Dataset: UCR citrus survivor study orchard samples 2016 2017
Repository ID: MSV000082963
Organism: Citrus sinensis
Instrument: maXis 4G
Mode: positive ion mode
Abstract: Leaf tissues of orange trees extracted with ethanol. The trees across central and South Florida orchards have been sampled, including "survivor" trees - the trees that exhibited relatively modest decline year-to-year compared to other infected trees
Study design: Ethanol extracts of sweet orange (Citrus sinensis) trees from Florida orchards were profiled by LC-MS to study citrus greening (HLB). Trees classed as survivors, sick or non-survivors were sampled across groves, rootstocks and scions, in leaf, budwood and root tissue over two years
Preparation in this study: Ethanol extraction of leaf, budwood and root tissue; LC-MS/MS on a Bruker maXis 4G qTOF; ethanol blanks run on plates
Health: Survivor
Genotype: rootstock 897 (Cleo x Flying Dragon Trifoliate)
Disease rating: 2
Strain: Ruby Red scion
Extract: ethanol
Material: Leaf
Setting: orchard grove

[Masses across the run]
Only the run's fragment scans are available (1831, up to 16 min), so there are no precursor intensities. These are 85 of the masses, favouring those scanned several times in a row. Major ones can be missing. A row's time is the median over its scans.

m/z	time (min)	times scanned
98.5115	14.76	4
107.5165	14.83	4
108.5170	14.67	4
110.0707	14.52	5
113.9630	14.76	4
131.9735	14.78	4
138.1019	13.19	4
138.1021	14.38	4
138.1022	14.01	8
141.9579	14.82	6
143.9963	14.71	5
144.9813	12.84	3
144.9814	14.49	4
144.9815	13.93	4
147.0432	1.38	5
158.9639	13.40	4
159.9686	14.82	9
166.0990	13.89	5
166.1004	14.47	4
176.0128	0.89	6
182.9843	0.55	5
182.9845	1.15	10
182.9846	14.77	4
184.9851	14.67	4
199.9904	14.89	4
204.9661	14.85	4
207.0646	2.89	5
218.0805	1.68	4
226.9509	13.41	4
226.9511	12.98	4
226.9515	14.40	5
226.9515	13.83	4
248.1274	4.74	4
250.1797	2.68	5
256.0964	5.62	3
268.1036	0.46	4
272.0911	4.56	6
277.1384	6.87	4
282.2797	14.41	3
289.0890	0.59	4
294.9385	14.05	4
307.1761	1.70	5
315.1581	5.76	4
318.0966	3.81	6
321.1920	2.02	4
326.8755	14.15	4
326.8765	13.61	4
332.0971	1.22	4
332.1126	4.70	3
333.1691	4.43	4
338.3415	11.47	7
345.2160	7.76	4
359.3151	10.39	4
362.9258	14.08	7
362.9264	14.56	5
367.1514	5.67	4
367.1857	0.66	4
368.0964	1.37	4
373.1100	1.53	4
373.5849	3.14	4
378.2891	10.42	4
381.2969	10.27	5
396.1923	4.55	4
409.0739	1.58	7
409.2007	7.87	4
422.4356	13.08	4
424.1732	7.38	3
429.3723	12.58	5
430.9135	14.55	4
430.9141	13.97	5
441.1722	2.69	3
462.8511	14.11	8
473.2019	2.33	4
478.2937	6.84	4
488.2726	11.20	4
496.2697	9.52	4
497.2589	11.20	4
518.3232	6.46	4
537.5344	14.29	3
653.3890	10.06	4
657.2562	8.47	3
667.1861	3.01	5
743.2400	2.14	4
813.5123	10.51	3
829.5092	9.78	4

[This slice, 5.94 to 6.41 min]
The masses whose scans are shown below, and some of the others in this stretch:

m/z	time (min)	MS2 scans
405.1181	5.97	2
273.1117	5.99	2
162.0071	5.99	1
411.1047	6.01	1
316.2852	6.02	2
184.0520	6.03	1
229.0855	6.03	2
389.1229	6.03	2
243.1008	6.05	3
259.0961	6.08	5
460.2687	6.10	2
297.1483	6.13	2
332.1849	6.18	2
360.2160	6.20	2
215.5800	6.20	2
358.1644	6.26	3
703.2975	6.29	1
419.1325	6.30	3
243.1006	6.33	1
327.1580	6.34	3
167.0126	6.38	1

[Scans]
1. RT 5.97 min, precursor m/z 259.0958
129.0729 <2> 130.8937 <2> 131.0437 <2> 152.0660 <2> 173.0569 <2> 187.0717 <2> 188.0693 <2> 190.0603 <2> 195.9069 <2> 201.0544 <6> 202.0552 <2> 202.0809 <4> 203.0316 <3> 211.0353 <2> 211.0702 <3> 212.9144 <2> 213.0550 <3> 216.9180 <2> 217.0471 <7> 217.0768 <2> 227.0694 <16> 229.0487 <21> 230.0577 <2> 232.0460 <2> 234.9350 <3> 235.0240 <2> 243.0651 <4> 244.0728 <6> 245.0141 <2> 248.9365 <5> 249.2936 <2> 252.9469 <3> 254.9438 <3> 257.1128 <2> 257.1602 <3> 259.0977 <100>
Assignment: Precursor loses CH4O to 227.0694, C3H6 to 217.0471, C2H6O to 213.0550, C4H8 to 203.0316. Fragment formulas: 229.0487 C13H9O4+, 227.0694 C14H11O3+, 201.0544 C12H9O3+. Likely formula C15H14O4 ([M+H]+, ion C15H15O4+).
Ranked candidates for C15H14O4 [M+H]+:
  Xanthoxyletin, COc1c2c(cc3oc(=O)ccc13)OC(C)(C)C=C2: 34%
  5-Methoxyseselin, COc1cc2c(c3oc(=O)ccc13)C=CC(C)(C)O2: 7%
  Alloxanthoxyletin, COc1cc2oc(=O)ccc2c2c1C=CC(C)(C)O2: 6%
  none of these: 53%

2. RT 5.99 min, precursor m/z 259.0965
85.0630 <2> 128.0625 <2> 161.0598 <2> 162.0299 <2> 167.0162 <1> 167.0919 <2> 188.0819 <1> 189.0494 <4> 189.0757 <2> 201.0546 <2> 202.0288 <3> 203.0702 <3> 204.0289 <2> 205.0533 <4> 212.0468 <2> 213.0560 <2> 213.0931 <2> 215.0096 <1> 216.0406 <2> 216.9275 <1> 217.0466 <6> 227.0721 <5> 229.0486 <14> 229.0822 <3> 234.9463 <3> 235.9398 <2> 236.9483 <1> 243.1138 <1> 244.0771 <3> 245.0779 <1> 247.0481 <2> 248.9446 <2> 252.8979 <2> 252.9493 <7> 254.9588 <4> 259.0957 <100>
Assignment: Precursor loses C2H6O to 213.0560. Fragments: 229.0486 C13H9O4+, 213.0560 C13H9O3+, 203.0702 C12H11O3+, 201.0546 C12H9O3+. The ion is C15H15O4+.

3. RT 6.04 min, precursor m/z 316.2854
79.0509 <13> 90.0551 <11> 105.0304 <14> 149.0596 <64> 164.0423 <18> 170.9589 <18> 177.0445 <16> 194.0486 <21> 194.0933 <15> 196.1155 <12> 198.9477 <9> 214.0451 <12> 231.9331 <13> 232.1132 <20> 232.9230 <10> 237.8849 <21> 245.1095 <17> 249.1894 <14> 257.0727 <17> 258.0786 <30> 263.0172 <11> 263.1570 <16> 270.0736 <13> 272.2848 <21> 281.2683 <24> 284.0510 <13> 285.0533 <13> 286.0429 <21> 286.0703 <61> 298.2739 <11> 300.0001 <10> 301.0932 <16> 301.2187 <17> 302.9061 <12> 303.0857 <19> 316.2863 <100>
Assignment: Precursor loses H2O to 298.2739. Peaks explained: 298.2739 C18H36NO2+, 90.0551 C3H8NO2+. Best ion formula, uncertain: C18H38NO3+.

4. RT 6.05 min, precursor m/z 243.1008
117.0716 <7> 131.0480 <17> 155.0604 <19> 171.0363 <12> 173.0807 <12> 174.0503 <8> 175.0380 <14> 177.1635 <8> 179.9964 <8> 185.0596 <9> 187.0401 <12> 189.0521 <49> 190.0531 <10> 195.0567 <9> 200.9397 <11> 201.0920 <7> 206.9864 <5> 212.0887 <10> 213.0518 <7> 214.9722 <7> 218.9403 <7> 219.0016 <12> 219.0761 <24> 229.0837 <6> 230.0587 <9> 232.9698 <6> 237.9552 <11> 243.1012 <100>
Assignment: Precursor loses C5H8 to 175.0380. The ion is C15H15O3+. A better scan would help confirm this. Much of the strong signal is not assigned to this ion.

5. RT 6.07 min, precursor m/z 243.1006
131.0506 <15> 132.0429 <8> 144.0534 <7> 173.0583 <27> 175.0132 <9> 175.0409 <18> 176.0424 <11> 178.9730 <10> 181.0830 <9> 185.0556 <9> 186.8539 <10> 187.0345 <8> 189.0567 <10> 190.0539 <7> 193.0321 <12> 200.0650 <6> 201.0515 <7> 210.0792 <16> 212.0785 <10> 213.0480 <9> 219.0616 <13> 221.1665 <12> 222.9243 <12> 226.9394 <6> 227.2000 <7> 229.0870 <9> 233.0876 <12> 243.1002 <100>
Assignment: The ion is C15H15O3+. A better scan would help confirm this.

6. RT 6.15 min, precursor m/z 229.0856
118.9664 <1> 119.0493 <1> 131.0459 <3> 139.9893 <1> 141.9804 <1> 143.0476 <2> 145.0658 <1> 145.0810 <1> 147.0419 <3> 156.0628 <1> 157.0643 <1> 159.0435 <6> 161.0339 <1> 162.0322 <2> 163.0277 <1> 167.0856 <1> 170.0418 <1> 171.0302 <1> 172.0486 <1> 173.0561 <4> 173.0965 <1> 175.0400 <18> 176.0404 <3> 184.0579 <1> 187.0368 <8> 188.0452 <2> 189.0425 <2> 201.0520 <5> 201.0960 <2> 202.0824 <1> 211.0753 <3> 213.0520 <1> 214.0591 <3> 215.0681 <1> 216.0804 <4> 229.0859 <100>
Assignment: Precursor loses H2O to 211.0753. The ion is C14H13O3+. A better scan would help confirm this.

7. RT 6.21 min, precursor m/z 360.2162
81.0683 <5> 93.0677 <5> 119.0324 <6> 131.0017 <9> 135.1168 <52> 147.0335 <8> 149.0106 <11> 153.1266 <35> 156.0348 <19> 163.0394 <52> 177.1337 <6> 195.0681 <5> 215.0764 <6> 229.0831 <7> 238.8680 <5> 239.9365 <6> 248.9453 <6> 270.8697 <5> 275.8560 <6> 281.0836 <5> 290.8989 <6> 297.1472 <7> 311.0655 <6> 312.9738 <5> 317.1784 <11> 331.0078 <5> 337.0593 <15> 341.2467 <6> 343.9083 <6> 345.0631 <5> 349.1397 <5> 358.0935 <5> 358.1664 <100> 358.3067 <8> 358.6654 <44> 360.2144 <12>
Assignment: Assigned product ions: 163.0394 C9H7O3+, 153.1266 C10H17O+, 135.1168 C10H15+. Best ion formula, uncertain: C21H30NO4+. Much of the strong signal is not assigned to this ion.

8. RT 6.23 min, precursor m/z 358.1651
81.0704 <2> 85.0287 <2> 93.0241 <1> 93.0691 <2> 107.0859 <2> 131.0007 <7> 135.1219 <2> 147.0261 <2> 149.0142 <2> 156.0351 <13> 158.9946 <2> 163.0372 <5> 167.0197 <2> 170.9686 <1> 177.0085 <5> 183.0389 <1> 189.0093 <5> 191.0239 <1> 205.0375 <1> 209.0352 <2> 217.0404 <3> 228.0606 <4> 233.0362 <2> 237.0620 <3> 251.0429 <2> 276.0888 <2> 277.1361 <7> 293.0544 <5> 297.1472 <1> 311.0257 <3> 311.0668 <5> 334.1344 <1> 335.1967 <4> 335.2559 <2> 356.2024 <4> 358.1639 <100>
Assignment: Best ion formula, uncertain: C20H24NO5+. A better scan would help confirm this.

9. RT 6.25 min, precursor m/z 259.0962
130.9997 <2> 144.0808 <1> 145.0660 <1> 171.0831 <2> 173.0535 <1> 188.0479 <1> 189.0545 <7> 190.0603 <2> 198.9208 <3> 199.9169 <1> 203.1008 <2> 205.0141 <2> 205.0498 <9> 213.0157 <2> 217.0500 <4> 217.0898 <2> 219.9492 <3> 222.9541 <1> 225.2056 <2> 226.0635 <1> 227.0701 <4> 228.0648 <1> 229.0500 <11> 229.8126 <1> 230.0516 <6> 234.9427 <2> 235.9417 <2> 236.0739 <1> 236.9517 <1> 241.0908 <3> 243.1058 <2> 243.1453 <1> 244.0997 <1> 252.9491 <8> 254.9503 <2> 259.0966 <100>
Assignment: Precursor loses CH4O to 227.0701, C3H6 to 217.0500. Peaks explained: 229.0500 C13H9O4+, 227.0701 C14H11O3+, 217.0500 C12H9O4+, 205.0498 C11H9O4+, 189.0545 C11H9O3+, 145.0660 C10H9O+. The ion is C15H15O4+.

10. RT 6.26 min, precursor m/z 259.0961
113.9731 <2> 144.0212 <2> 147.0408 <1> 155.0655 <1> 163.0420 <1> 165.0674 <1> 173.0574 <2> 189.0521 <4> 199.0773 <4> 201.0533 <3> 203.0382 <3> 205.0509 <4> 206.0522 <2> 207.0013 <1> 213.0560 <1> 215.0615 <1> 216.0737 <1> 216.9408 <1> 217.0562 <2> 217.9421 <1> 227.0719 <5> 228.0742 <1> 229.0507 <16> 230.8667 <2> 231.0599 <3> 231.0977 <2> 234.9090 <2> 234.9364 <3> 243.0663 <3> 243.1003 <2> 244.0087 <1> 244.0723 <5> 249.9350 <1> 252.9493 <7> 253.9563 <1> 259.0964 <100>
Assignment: Assigned product ions: 229.0507 C13H9O4+, 227.0719 C14H11O3+, 205.0509 C11H9O4+, 201.0533 C12H9O3+. Tentatively Xanthoxyletin, COc1c2c(cc3oc(=O)ccc13)OC(C)(C)C=C2 or a related isomer (C15H14O4, [M+H]+).

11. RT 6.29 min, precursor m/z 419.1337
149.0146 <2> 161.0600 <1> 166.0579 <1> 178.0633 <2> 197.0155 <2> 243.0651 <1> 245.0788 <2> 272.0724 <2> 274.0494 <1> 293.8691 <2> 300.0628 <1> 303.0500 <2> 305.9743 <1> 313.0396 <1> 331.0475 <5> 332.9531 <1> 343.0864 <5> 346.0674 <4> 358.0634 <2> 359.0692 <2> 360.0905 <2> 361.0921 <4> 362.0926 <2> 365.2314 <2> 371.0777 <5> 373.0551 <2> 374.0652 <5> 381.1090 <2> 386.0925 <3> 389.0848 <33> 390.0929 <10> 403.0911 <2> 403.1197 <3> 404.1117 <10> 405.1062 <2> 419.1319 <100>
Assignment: Assigned product ions: 389.0848 C19H17O9+, 371.0777 C19H15O8+, 361.0921 C18H17O8+, 245.0788 C14H13O4+. Tentatively 7-Hydroxy-3,3',4',5,6,8-hexamethoxyflavone, COc1ccc(-c2oc3c(OC)c(O)c(OC)c(OC)c3c(=O)c2OC)cc1OC or a related isomer (C21H22O9, [M+H]+).

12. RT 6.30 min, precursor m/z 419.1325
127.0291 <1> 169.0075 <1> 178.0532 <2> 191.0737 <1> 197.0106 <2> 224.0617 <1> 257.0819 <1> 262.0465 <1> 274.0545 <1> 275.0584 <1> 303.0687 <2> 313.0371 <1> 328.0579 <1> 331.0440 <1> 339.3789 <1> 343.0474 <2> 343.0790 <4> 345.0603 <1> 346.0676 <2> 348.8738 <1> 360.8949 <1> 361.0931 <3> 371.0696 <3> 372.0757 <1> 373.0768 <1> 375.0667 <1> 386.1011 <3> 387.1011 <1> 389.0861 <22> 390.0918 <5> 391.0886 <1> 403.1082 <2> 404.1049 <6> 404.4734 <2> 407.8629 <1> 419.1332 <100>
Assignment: Fragment formulas: 389.0861 C19H17O9+, 361.0931 C18H17O8+, 345.0603 C17H13O8+, 343.0790 C18H15O7+, 331.0440 C16H11O8+, 303.0687 C12H15O9+. Tentatively 7-Hydroxy-3,3',4',5,6,8-hexamethoxyflavone, COc1ccc(-c2oc3c(OC)c(O)c(OC)c(OC)c3c(=O)c2OC)cc1OC or a related isomer (C21H22O9, [M+H]+). Likely class: Flavonoids.

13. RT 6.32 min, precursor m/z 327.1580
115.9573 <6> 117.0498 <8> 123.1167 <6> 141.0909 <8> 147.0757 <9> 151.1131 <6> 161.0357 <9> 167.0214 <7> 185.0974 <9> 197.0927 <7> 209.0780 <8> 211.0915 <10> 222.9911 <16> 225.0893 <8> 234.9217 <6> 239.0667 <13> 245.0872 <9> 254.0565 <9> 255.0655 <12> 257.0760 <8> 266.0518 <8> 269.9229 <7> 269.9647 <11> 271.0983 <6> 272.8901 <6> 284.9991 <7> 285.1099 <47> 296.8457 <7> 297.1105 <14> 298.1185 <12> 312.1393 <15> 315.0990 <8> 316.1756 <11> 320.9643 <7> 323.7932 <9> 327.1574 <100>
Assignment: Precursor loses C3H6 to 285.1099. Fragment formulas: 297.1105 C18H17O4+, 285.1099 C17H17O4+, 255.0655 C15H11O4+, 185.0974 C13H13O+. Best ion formula, uncertain: C20H23O4+.

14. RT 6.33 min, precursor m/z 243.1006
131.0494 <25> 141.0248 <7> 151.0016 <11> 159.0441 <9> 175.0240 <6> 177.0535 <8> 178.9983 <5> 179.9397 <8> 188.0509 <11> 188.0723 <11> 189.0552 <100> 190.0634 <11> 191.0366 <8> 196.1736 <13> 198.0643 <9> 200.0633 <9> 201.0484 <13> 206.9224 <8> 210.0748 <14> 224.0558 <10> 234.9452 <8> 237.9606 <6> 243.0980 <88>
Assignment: Ranked ion formulas (unconfirmed): C15H15O3+ 0.49. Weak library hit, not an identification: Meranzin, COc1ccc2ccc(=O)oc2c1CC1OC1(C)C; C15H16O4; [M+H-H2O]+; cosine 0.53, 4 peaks.

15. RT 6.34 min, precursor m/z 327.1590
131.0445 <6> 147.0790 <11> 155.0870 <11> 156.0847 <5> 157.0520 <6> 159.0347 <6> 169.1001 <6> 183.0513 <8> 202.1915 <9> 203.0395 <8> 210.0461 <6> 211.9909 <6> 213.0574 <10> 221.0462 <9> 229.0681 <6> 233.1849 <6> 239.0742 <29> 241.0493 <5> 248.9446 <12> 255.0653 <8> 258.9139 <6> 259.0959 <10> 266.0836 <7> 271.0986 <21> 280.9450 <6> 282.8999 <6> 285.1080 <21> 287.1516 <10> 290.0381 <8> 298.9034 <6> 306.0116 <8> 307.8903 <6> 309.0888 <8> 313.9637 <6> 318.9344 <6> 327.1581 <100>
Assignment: Precursor loses C5H8 to 259.0959. Fragments: 259.0959 C15H15O4+, 255.0653 C15H11O4+, 169.1001 C13H13+, 147.0790 C10H11O+. Best ion formula, uncertain: C20H23O4+.

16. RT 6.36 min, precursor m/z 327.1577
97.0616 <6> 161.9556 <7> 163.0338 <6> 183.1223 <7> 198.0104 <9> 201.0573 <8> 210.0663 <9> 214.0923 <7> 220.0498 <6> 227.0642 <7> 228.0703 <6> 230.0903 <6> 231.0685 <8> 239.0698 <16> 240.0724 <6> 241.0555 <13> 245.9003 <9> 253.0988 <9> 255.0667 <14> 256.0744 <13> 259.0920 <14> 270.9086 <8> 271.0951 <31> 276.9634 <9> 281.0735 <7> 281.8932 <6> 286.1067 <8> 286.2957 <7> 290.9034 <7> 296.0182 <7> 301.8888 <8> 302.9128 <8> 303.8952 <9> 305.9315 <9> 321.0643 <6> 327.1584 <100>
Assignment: Precursor loses C4H8 to 271.0951. Assigned product ions: 271.0951 C16H15O4+, 255.0667 C15H11O4+, 239.0698 C15H11O3+. Best ion formula, uncertain: C20H23O4+.

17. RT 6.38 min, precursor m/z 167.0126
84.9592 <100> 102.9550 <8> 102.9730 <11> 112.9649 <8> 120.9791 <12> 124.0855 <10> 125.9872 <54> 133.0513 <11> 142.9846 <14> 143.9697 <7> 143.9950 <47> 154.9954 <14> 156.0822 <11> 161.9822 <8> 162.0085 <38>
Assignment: Reads as inorganic or metal-containing ion.

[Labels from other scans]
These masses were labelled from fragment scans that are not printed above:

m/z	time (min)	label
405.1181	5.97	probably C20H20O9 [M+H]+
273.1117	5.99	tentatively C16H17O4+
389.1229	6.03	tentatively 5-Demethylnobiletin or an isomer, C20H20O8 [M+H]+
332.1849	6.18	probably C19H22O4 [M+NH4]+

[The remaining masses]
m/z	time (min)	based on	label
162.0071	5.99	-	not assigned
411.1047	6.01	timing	probably [M+Na]+ of the molecule that gives 389.1229 (tentatively 5-Demethylnobiletin or an isomer)
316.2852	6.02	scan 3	tentatively C18H38NO3+
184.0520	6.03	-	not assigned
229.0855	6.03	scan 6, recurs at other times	probably C14H13O3+ (perhaps background, or a peak's tail)
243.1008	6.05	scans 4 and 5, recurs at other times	probably C15H15O3+ (the spectrum may be mixed) (perhaps background, or a peak's tail)
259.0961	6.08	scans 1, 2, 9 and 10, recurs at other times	tentatively Xanthoxyletin or an isomer, C15H14O4 [M+H]+ (perhaps background, or a peak's tail)
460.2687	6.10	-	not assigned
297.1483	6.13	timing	probably [M+H-H2O]+ of the molecule that gives 332.1849 (C19H22O4)
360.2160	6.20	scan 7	tentatively C21H30NO4+ (the spectrum may be mixed)
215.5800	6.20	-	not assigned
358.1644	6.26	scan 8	tentatively C20H24NO5+
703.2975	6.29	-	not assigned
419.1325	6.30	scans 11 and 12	tentatively 7-Hydroxy-3,3',4',5,6,8-hexamethoxyflavone or an isomer, C21H22O9 [M+H]+
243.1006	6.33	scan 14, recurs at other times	not assigned (perhaps background, or a peak's tail)
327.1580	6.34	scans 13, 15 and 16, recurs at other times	tentatively C20H23O4+ (perhaps background, or a peak's tail)
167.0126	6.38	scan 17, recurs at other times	probably an inorganic or metal-containing ion (perhaps background, or a peak's tail)

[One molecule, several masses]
- At 6.03 min, 2 masses probably come from one molecule, tentatively 5-Demethylnobiletin or an isomer (C20H20O8): 389.1229 [M+H]+ and 411.1047 [M+Na]+.
- At 6.18 min, 2 masses probably come from one molecule, C19H22O4: 332.1849 [M+NH4]+ and 297.1483 [M+H-H2O]+.